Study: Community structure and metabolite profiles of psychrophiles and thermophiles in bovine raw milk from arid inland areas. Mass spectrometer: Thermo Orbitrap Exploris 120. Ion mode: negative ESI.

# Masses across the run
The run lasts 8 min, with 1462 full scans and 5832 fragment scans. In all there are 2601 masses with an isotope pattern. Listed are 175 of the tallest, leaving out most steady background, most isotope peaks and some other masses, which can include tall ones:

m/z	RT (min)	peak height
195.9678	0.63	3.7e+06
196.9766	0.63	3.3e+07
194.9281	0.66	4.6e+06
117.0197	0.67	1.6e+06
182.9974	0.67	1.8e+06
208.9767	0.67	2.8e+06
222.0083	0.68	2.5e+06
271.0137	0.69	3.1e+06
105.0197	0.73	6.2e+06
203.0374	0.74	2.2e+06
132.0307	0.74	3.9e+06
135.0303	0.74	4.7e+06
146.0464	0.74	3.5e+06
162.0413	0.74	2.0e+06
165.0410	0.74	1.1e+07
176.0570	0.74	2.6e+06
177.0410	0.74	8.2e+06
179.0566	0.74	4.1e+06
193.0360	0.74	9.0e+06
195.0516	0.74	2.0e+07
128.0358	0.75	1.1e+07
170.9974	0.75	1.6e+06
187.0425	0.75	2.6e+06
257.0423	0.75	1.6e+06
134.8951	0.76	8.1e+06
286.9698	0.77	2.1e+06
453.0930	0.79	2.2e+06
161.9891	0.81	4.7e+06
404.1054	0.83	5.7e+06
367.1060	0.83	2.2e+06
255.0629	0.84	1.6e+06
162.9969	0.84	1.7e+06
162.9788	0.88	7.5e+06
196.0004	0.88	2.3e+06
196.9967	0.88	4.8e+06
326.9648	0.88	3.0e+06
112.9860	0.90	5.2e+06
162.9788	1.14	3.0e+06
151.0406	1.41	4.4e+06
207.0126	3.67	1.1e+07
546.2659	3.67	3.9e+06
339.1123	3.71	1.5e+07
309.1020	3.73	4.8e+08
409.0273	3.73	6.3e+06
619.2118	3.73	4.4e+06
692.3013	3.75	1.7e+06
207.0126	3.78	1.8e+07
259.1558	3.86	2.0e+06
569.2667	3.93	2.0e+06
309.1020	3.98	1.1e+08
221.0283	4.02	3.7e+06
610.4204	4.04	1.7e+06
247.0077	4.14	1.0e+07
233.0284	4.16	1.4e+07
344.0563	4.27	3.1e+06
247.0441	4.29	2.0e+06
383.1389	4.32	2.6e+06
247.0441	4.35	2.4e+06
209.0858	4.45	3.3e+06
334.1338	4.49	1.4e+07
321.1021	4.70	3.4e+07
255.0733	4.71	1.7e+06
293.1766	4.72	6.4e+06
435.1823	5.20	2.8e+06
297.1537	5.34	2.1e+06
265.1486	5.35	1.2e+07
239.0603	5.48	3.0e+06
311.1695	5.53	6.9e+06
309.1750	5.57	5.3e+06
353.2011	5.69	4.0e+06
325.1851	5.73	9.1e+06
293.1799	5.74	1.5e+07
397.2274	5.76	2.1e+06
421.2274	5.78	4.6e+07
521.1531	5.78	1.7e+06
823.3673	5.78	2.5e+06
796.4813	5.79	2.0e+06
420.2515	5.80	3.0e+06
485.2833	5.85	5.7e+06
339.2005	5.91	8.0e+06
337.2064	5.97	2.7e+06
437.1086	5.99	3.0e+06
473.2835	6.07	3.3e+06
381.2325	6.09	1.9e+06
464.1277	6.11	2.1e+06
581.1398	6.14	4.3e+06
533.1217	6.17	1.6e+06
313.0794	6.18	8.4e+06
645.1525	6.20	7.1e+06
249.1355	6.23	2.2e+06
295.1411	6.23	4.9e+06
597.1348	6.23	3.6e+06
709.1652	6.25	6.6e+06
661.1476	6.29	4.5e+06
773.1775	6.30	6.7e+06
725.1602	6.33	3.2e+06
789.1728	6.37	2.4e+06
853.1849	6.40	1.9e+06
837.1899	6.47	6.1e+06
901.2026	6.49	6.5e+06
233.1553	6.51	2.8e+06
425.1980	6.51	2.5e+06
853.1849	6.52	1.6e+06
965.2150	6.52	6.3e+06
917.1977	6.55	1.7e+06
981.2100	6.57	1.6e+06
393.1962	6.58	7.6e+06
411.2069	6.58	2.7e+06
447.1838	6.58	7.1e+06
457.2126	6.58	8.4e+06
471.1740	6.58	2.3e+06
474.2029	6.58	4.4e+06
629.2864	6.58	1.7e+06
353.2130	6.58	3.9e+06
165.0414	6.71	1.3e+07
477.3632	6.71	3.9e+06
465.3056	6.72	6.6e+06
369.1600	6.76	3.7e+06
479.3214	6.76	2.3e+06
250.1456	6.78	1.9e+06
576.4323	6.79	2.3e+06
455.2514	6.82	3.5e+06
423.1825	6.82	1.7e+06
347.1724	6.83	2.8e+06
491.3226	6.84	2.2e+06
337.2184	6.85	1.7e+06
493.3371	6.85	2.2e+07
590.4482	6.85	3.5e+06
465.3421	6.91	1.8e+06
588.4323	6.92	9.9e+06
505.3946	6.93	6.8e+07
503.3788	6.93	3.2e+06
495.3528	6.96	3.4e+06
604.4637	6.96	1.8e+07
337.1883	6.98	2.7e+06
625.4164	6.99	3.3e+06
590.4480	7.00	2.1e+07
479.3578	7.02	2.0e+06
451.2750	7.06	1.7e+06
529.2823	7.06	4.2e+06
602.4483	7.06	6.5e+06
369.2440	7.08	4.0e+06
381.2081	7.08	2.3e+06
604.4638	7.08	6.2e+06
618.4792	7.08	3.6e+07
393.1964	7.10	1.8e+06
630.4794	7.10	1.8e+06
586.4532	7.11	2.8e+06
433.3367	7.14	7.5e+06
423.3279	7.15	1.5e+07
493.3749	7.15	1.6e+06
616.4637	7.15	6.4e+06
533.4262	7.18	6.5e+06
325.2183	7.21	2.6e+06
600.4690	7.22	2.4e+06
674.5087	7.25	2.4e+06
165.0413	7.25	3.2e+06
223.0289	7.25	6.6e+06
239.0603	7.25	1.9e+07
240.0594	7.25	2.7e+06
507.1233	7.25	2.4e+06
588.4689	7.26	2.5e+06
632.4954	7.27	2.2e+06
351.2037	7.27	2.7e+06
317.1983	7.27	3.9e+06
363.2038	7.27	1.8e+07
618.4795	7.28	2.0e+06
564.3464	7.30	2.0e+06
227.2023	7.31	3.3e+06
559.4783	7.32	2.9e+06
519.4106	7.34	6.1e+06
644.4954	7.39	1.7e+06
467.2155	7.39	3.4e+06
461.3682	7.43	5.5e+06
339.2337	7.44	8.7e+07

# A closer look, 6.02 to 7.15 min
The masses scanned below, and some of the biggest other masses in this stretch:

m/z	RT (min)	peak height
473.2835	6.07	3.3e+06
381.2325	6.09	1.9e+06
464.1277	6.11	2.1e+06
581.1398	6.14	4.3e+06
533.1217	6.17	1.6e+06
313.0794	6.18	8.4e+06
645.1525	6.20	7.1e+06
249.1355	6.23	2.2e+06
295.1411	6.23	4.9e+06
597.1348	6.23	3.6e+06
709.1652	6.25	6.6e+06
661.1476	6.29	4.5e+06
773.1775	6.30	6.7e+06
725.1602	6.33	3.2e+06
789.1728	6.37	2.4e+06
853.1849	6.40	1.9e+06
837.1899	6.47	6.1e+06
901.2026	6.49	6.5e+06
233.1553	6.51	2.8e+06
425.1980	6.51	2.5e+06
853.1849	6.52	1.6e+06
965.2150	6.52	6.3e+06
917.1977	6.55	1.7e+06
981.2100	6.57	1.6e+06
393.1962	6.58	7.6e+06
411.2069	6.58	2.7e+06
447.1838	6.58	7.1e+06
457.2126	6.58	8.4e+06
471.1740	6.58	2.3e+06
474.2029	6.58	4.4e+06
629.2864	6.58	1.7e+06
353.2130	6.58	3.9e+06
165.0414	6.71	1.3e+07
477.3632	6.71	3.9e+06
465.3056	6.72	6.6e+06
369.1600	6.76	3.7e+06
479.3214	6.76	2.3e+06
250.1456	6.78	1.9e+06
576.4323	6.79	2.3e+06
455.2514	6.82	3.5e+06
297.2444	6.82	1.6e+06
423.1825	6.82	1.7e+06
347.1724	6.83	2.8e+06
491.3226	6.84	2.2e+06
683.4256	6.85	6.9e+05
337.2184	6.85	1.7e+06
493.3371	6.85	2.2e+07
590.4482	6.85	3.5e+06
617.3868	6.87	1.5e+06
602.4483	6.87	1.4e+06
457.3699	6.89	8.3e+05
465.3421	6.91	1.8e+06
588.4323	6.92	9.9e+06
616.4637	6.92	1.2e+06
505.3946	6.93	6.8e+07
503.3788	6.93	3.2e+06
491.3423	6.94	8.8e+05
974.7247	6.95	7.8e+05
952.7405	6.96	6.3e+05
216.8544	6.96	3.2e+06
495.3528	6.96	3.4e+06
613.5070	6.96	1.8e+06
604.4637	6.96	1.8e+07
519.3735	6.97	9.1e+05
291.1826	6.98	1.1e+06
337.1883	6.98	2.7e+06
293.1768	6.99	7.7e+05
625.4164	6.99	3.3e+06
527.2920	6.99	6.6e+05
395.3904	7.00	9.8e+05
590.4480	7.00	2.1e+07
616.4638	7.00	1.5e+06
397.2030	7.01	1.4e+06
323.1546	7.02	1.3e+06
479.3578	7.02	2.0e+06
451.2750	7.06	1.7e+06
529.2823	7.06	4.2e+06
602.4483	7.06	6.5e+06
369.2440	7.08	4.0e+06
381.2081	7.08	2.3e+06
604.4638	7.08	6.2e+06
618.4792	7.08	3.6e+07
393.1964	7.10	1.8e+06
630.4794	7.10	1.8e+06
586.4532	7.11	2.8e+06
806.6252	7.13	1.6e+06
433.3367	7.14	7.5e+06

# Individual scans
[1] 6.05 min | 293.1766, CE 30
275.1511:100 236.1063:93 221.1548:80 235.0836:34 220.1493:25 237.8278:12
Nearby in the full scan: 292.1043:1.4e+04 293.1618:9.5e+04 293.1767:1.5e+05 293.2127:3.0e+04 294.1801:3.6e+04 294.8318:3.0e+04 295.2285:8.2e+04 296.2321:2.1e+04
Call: Ion C17H25O4-, likely [M-H]- of C17H26O4; structure open.
Peaks: 221.1548 = C14H21O2- (loss of C3H4O2); 236.1063 = C13H16O4-•
Possible structures for C17H26O4 [M-H]- (probability): ethyl 2,5-ditert-butyl-3,4-dihydroxybenzoate, CCOC(=O)c1cc(C(C)(C)C)c(O)c(O)c1C(C)(C)C: 0.05; CC(C)(C)C1=CC(O)(CCC(=O)O)C=C(C(C)(C)C)C1=O: 0.05; (3,5-ditert-butyl-4-hydroxyphenyl) 3-hydroxypropanoate, CC(C)(C)c1cc(OC(=O)CCO)cc(C(C)(C)C)c1O: 0.03; not listed: 0.87

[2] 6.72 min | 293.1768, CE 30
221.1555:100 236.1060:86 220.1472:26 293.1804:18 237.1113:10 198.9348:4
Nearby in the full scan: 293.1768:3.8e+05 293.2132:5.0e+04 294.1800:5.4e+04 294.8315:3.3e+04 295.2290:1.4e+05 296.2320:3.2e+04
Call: Tentatively CC(C)(C)C1=CC(O)(CCC(=O)O)C=C(C(C)(C)C)C1=O or a related isomer (C17H26O4, [M-H]-).
Peaks: 220.1472 = C14H20O2-•; 221.1555 = C14H21O2- (loss of C3H4O2); 236.1060 = C13H16O4-•
Possible structures for C17H26O4 [M-H]- (probability): CC(C)(C)C1=CC(O)(CCC(=O)O)C=C(C(C)(C)C)C1=O: 0.40; 2-(3,5-ditert-butyl-4-hydroxyphenoxy)propanoic acid, CC(Oc1cc(C(C)(C)C)c(O)c(C(C)(C)C)c1)C(=O)O: 0.10; not listed: 0.50

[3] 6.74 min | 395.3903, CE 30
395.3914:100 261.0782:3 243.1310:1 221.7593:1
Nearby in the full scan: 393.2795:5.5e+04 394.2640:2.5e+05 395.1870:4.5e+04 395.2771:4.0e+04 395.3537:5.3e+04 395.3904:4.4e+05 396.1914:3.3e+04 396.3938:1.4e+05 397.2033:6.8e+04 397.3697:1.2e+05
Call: Ion formula C26H51O2-; adduct and structure open.

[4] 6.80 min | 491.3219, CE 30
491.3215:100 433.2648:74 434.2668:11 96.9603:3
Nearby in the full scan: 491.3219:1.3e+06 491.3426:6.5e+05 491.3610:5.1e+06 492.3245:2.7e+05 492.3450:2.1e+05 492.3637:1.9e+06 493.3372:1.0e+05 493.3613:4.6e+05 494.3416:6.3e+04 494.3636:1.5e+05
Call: Ion formula probably C29H47O4S-. This ion alone may not settle the call. The spectrum may be mixed.

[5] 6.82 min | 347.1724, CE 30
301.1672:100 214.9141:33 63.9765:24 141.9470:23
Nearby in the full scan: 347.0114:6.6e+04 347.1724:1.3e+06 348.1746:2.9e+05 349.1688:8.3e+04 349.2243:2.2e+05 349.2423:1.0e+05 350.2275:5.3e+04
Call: Ion formula probably C16H27O8-.
Peaks: 301.1672 = C15H25O6- (loss of CH2O2)

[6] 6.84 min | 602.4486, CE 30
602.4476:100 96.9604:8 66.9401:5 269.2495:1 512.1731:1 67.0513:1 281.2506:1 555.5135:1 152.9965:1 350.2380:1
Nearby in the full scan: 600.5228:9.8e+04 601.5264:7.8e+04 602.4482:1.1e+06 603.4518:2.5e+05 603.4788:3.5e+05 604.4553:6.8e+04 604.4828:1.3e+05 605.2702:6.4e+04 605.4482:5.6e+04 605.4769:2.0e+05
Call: Ion formula probably C33H64NO6S-.
Peaks: 96.9604 = HO4S-; 269.2495 = C17H33O2-; 281.2506 = C18H33O2-; 350.2380 = C17H36NO4S-; 602.4476 = C33H64NO6S- (precursor)
Possible structures for C33H65NO6S [M-H]- (probability): CCCCCCCCCCCC=CC(O)C(CS(=O)(=O)O)NC(=O)C(O)CCCCCCCCCCCCCCC: 0.12; CCCCCCCCCCCCCCCCC=CC(O)C(CS(=O)(=O)O)NC(=O)C(O)CCCCCCCCCC: 0.03; CCCCCCCCCCC=CC(O)C(CS(=O)(=O)O)NC(=O)C(O)CCCCCCCCCCCCCCCC: 0.03; not listed: 0.82

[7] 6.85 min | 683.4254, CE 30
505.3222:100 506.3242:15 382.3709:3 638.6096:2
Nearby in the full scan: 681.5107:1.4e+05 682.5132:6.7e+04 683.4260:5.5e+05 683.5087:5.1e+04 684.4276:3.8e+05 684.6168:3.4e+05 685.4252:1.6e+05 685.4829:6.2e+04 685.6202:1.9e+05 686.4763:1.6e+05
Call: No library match. Ranked ion formulas (unconfirmed): C34H59N4O10-, score 0.17.

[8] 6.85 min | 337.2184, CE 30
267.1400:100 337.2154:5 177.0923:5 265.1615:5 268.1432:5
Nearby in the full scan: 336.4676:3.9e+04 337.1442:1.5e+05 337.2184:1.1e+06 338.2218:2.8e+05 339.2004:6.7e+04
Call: Ion C23H29O2-, likely [M-H]- of C23H30O2; structure open.
Peaks: 177.0923 = C11H13O2-; 265.1615 = C19H21O- (loss of C4H8O); 267.1400 = C18H19O2- (loss of C5H10); 337.2154 = C23H29O2- (precursor)

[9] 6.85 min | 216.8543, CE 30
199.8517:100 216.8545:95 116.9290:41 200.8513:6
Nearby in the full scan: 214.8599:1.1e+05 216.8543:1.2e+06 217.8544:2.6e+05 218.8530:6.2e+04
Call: Likely inorganic or metal-containing ion.

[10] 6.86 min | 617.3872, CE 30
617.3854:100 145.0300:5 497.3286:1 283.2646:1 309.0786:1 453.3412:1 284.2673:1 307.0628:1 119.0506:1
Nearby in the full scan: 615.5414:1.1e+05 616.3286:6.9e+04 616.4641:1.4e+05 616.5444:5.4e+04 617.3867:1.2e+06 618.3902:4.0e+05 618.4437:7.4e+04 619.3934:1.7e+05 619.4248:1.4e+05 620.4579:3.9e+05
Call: Ion C39H53O6-, likely [M-H]- of C39H54O6; structure open.
Peaks: 119.0506 = C8H7O-; 145.0300 = C9H5O2-; 283.2646 = C18H35O2-; 307.0628 = C18H11O5-; 309.0786 = C18H13O5-; 453.3412 = C30H45O3-; 497.3286 = C31H45O5-; 617.3854 = C39H53O6- (precursor)
Possible structures for C39H54O6 [M-H]- (probability): 3-O-cis-Coumaroylmaslinic acid, CC1(C)CCC2(C(=O)O)CCC3(C)C(=CCC4C5(C)CC(O)C(OC(=O)C=Cc6ccc(O)cc6)C(C)(C)C5CCC43C)C2C1: 0.18; CC1CCC2(C(=O)O)CCC3(C)C(=CCC4C5(C)CC(O)C(OC(=O)C=Cc6ccc(O)cc6)C(C)(C)C5CCC43C)C2C1C: 0.17; 3-O-E-p-coumaroyl alphitolic acid, C=C(C)C1CCC2(C(=O)O)CCC3(C)C(CCC4C5(C)CC(O)C(OC(=O)C=Cc6ccc(O)cc6)C(C)(C)C5CCC43C)C12: 0.09; CC1CC(C(=O)O)C2CCC3(C)C(=CCC4C5(C)CC(O)C(OC(=O)C=Cc6ccc(O)cc6)C(C)(C)C5CCC43C)C2C1C: 0.08; not listed: 0.48

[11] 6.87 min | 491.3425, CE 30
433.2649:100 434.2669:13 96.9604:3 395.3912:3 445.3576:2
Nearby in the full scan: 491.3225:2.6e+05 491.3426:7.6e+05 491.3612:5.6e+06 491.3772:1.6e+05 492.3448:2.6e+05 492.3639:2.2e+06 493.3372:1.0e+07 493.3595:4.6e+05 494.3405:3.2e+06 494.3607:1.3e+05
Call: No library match. Ranked ion formulas (unconfirmed): C26H51O6S-, score 0.17. The spectrum may be mixed.

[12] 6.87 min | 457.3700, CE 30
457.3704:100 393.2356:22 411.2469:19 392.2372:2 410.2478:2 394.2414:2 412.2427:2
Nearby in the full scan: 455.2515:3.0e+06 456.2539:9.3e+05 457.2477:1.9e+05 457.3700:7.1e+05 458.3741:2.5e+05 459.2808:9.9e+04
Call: Ion formula probably C30H49O3-.

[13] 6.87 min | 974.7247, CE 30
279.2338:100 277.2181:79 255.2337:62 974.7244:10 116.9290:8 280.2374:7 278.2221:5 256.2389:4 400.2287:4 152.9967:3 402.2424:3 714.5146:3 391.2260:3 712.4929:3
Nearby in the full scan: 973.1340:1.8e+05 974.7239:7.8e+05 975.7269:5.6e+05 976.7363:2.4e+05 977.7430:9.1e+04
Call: Ion C57H101NO9P-, likely [M-H]- of C57H102NO9P; structure open.
Peaks: 255.2337 = C16H31O2-; 277.2181 = C18H29O2-; 279.2338 = C18H31O2-; 974.7244 = C57H101NO9P- (precursor)

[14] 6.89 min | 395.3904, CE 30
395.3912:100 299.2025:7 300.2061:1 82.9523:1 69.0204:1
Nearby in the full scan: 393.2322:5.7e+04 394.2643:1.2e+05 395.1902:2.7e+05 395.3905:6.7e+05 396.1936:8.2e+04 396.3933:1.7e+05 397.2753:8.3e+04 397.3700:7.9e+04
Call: Ion formula C26H51O2-; adduct and structure open.

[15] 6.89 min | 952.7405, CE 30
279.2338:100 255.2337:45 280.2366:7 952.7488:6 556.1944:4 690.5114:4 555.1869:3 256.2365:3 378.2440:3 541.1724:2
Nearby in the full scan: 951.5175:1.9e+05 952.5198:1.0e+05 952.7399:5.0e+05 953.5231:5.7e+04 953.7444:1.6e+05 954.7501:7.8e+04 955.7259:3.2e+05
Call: Ion C55H103NO9P-, likely [M-H]- of C55H104NO9P; structure open.
Peaks: 255.2337 = C16H31O2-; 279.2338 = C18H31O2-; 952.7488 = C55H103NO9P- (precursor)

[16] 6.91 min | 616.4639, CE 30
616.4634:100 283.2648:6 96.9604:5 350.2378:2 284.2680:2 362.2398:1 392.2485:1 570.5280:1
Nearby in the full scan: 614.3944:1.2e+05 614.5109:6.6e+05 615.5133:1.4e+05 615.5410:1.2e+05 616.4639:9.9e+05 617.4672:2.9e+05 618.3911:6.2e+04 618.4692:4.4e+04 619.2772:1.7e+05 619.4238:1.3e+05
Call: Ion formula probably C34H66NO6S-.
Peaks: 96.9604 = HO4S-; 283.2648 = C18H35O2-; 350.2378 = C17H36NO4S-; 362.2398 = C18H36NO4S-; 392.2485 = C19H38NO5S-; 616.4634 = C34H66NO6S- (precursor)
Possible structures for C34H67NO6S [M-H]- (probability): CCCCCCCCCCCCCC=CC(O)C(COS(=O)(=O)O)NC(=O)CCCCCCCCCCCCCCC: 0.11; CCCCCCCCCCCCCC=CC(O)C(CS(=O)(=O)O)NC(=O)C(O)CCCCCCCCCCCCCC: 0.05; CC(C)CCCCCCCC=CCCC(O)CC(=O)NC(CS(=O)(=O)O)C(O)CCCCCCCCCCCC(C)C: 0.04; CCCCCCCC=CCCCCCCC(O)C(=O)NC(CS(=O)(=O)O)C(O)CCCCCCCCCCCCCC (in silico): 0.04; not listed: 0.76

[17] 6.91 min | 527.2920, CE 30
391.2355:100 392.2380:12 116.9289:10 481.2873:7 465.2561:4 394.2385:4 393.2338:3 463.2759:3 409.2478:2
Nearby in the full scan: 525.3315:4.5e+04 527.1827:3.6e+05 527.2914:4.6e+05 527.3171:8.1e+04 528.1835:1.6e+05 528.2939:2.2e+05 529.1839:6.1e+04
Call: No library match. Ranked ion formulas (unconfirmed): C25H43N4O6S-, score 0.19.

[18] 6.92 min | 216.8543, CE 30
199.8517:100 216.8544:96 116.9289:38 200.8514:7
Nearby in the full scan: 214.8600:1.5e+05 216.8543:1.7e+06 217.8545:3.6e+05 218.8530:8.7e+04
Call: Likely inorganic or metal-containing ion.

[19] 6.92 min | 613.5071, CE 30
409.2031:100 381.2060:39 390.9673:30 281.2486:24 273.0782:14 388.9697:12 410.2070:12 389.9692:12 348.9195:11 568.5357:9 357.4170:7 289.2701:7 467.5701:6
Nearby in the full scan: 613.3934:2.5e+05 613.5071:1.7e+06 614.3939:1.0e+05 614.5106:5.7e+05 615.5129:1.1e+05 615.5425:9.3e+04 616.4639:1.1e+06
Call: Ion formula probably C36H69O7-. A better scan would help confirm this.

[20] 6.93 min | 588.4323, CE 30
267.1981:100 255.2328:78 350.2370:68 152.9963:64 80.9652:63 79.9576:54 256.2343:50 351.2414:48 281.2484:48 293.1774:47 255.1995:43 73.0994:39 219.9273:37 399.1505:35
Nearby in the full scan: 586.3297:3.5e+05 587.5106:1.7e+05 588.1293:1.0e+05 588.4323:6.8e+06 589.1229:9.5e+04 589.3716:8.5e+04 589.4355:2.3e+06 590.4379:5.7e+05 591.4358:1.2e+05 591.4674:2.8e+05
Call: Ion formula probably C32H62NO6S-.
Peaks: 80.9652 = HO3S-; 255.1995 = C18H25N-•; 255.2328 = C16H31O2-; 267.1981 = C16H27O3-; 281.2484 = C18H33O2-; 293.1774 = C17H25O4-; 350.2370 = C17H36NO4S-
Possible structures for C32H63NO6S [M-H]- (probability): CC(C)CCCCCCCCCC=CC(O)C(CS(=O)(=O)O)NC(=O)C(O)CCCCCCCCCCC(C)C: 0.14; CCCCCC=CCCCCCCC(O)C(=O)NC(CS(=O)(=O)O)C(O)CCCCCCCCCCCCCC: 0.03; not listed: 0.83

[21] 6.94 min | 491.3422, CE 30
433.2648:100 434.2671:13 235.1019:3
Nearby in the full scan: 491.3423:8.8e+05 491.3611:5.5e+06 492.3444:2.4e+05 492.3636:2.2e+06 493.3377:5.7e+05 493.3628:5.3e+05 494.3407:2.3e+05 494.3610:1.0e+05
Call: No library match. Ranked ion formulas (unconfirmed): C26H51O6S-, score 0.24. The spectrum may be mixed.

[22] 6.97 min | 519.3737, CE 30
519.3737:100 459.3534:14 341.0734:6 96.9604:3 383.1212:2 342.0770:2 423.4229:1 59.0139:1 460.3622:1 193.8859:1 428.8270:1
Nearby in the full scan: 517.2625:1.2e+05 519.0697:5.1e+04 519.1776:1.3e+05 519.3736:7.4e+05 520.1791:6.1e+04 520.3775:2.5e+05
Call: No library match. No formula scored well. Neutral losses: C2H4O2 to 459.3534.

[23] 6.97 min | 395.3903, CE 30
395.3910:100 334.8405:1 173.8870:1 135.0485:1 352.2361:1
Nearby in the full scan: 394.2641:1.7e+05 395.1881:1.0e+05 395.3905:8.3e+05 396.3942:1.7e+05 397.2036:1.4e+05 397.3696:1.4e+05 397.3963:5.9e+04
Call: Ion formula C26H51O2-; adduct and structure open.

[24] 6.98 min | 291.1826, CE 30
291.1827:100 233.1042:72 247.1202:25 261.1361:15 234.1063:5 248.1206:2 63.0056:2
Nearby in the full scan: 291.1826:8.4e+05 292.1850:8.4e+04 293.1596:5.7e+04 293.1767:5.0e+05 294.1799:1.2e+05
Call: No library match. Ranked ion formulas (unconfirmed): C14H27O6-, score 0.74. If right, neutral C14H28O6, [M-H]-. If C14H27O6-: peaks explained: 261.1361 C12H21O6-, 247.1202 C11H19O6-, 233.1042 C10H17O6-.

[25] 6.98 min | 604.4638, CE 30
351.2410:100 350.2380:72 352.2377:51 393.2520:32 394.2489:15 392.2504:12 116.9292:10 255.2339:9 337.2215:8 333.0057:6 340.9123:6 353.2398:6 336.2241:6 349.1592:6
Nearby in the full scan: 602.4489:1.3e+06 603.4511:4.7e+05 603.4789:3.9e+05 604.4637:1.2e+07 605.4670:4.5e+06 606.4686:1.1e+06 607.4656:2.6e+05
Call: Ion formula probably C33H66NO6S-. A better scan would help confirm this. Much of the strong signal is not assigned to this ion.

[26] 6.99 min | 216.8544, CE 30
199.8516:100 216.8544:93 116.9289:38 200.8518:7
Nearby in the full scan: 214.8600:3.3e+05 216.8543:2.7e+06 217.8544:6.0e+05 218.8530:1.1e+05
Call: Likely inorganic or metal-containing ion.

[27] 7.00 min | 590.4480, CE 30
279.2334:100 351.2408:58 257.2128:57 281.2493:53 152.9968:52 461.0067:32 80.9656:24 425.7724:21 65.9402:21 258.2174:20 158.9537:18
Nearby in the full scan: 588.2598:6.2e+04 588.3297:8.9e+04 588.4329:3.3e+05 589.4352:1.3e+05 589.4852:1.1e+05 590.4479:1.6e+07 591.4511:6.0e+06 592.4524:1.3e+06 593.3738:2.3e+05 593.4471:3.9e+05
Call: Ion formula probably C32H64NO6S-.
Peaks: 80.9656 = HO3S-; 257.2128 = C15H29O3-; 279.2334 = C18H31O2-; 281.2493 = C18H33O2-

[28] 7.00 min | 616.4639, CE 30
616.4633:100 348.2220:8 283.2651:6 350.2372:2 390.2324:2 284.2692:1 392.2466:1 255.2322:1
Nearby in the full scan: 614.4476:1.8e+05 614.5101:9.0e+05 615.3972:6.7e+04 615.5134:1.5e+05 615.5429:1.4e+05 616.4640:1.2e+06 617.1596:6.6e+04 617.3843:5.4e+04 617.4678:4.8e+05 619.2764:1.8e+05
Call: Ion C34H66NO6S-, likely [M-H]- of C34H67NO6S; structure open.
Peaks: 283.2651 = C18H35O2-; 348.2220 = C17H34NO4S-; 350.2372 = C17H36NO4S-; 390.2324 = C19H36NO5S-; 616.4633 = C34H66NO6S- (precursor)
Possible structures for C34H67NO6S [M-H]- (probability): Flavocristamide A, CC(C)CCCCCCCCCC=CC(O)C(CS(=O)(=O)O)NC(=O)CC(O)CCCCCCCCCCCC(C)C: 0.49; CCCCCCCCCCCCC=CC(O)C(CS(=O)(=O)O)NC(=O)C(O)CCCCCCCCCCCCCCC: 0.08; not listed: 0.43

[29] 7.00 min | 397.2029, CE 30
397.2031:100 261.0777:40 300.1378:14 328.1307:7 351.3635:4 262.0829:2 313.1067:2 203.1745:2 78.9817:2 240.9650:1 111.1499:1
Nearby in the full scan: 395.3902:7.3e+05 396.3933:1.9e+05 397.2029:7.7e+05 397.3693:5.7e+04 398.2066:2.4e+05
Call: Ion formula C24H29O5-; adduct and structure open. A better scan would help confirm this.
Peaks: 261.0777 = C14H13O5-; 300.1378 = C18H20O4-•; 397.2031 = C24H29O5- (precursor)
Possible structures for C24H30O5 [M-H]- (probability): Beraprost, CC#CCC(C)C(O)C=CC1C(O)CC2Oc3c(CCCC(=O)O)cccc3C21: 0.24; not listed: 0.76

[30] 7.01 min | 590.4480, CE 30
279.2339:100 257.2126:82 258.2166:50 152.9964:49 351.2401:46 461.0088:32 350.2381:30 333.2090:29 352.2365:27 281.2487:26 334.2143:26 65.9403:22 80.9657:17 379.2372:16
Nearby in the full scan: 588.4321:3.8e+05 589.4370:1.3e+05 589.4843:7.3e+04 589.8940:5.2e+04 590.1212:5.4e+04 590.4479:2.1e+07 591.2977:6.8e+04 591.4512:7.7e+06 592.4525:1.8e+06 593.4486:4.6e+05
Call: Ion formula probably C32H64NO6S-.

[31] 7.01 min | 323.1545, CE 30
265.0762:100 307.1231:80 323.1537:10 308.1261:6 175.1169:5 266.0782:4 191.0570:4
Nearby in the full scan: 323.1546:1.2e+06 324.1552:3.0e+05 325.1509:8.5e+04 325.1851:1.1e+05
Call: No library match. Ranked ion formulas (unconfirmed): C14H27O6S-, score 0.88. If right, neutral C14H28O6S, [M-H]-. If C14H27O6S-: assigned ions: 307.1231 C13H23O6S-, 265.0762 C10H17O6S-, 191.0570 C7H11O6-, 175.1169 C9H19OS-.

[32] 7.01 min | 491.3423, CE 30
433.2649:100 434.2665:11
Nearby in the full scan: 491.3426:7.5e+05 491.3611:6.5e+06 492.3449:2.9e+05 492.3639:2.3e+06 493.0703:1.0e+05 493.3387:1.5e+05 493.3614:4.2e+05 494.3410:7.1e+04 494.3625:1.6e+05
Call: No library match. Ranked ion formulas (unconfirmed): C26H51O6S-, score 0.21. The spectrum may be mixed.

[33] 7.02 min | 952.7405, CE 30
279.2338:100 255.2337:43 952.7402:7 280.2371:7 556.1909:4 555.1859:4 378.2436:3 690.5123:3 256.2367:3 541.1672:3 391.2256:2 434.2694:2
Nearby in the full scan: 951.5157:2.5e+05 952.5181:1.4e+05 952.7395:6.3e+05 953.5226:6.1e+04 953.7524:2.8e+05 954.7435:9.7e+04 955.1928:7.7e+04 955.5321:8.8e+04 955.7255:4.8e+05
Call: Ion C55H103NO9P-, likely [M-H]- of C55H104NO9P; structure open.
Peaks: 255.2337 = C16H31O2-; 279.2338 = C18H31O2-; 952.7402 = C55H103NO9P- (precursor)

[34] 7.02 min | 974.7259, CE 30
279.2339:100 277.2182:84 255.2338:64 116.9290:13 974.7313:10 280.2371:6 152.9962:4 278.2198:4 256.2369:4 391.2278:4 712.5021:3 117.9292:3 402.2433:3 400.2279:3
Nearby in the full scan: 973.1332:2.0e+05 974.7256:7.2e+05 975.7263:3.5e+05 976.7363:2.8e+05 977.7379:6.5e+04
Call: Ion C57H101NO9P-, likely [M-H]- of C57H102NO9P; structure open.
Peaks: 152.9962 = C3H6O5P-; 255.2338 = C16H31O2-; 277.2182 = C18H29O2-; 279.2339 = C18H31O2-; 974.7313 = C57H101NO9P- (precursor)

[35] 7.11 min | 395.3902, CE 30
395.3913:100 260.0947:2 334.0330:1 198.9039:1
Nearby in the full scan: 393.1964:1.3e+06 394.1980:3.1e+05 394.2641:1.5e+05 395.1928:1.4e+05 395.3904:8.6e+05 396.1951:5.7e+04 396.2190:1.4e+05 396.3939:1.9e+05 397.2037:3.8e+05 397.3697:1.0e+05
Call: Ion formula C26H51O2-; adduct and structure open.

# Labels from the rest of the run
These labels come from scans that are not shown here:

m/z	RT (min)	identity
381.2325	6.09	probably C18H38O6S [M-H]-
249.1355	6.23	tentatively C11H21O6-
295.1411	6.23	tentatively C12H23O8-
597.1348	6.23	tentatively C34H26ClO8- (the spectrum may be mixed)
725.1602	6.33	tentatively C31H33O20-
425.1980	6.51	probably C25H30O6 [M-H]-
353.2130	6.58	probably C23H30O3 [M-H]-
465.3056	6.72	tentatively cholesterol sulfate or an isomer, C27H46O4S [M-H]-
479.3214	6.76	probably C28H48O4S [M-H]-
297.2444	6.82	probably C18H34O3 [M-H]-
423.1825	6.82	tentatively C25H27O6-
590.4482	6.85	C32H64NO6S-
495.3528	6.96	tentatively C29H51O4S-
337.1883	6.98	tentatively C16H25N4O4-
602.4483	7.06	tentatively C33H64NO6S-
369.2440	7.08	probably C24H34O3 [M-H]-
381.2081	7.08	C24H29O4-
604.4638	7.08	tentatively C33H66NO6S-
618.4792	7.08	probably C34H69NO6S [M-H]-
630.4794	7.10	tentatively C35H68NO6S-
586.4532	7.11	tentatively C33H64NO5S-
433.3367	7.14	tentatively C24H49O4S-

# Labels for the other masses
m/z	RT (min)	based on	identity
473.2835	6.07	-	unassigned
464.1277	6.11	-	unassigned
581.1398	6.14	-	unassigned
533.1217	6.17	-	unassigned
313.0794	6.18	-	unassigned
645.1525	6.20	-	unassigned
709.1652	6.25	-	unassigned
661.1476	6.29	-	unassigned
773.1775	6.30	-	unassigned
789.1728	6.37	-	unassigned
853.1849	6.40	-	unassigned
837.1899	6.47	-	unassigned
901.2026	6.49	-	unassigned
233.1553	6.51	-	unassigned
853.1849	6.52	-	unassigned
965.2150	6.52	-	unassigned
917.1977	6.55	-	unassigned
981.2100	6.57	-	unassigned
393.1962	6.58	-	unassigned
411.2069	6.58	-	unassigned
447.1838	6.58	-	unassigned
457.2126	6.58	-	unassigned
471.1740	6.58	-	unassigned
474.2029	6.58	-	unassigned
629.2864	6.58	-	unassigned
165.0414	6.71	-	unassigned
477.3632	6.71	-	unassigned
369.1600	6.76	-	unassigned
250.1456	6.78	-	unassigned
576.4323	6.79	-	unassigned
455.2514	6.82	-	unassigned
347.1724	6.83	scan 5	tentatively C16H27O8-
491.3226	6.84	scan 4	tentatively C29H47O4S- (the spectrum may be mixed)
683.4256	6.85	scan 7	unassigned
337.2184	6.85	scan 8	probably C23H30O2 [M-H]-
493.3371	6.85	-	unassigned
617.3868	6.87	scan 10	probably C39H54O6 [M-H]-
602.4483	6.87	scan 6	tentatively C33H64NO6S-
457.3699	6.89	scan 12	tentatively C30H49O3-
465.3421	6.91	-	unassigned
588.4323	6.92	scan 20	tentatively C32H62NO6S-
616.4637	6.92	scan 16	tentatively C34H66NO6S-
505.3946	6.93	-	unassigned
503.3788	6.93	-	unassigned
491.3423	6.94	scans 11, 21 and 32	unassigned
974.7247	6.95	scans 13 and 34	probably C57H102NO9P [M-H]-
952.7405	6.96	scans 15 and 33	probably C55H104NO9P [M-H]-
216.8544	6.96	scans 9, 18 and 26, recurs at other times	probably an inorganic or metal-containing ion (perhaps background, or a peak's tail)
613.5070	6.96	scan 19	tentatively C36H69O7-
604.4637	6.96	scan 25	tentatively C33H66NO6S- (the spectrum may be mixed)
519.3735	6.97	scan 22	unassigned
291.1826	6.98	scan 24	unassigned
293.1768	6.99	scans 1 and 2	tentatively CC(C)(C)C1=CC(O)(CCC(=O)O)C=C(C(C)(C)C)C1=O or an isomer, C17H26O4 [M-H]-, usually a lab contaminant
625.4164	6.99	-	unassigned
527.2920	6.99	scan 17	unassigned
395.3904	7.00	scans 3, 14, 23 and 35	probably C26H51O2-
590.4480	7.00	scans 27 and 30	tentatively C32H64NO6S-
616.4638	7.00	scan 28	probably C34H67NO6S [M-H]-
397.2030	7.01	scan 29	probably C24H29O5-
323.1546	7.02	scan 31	unassigned
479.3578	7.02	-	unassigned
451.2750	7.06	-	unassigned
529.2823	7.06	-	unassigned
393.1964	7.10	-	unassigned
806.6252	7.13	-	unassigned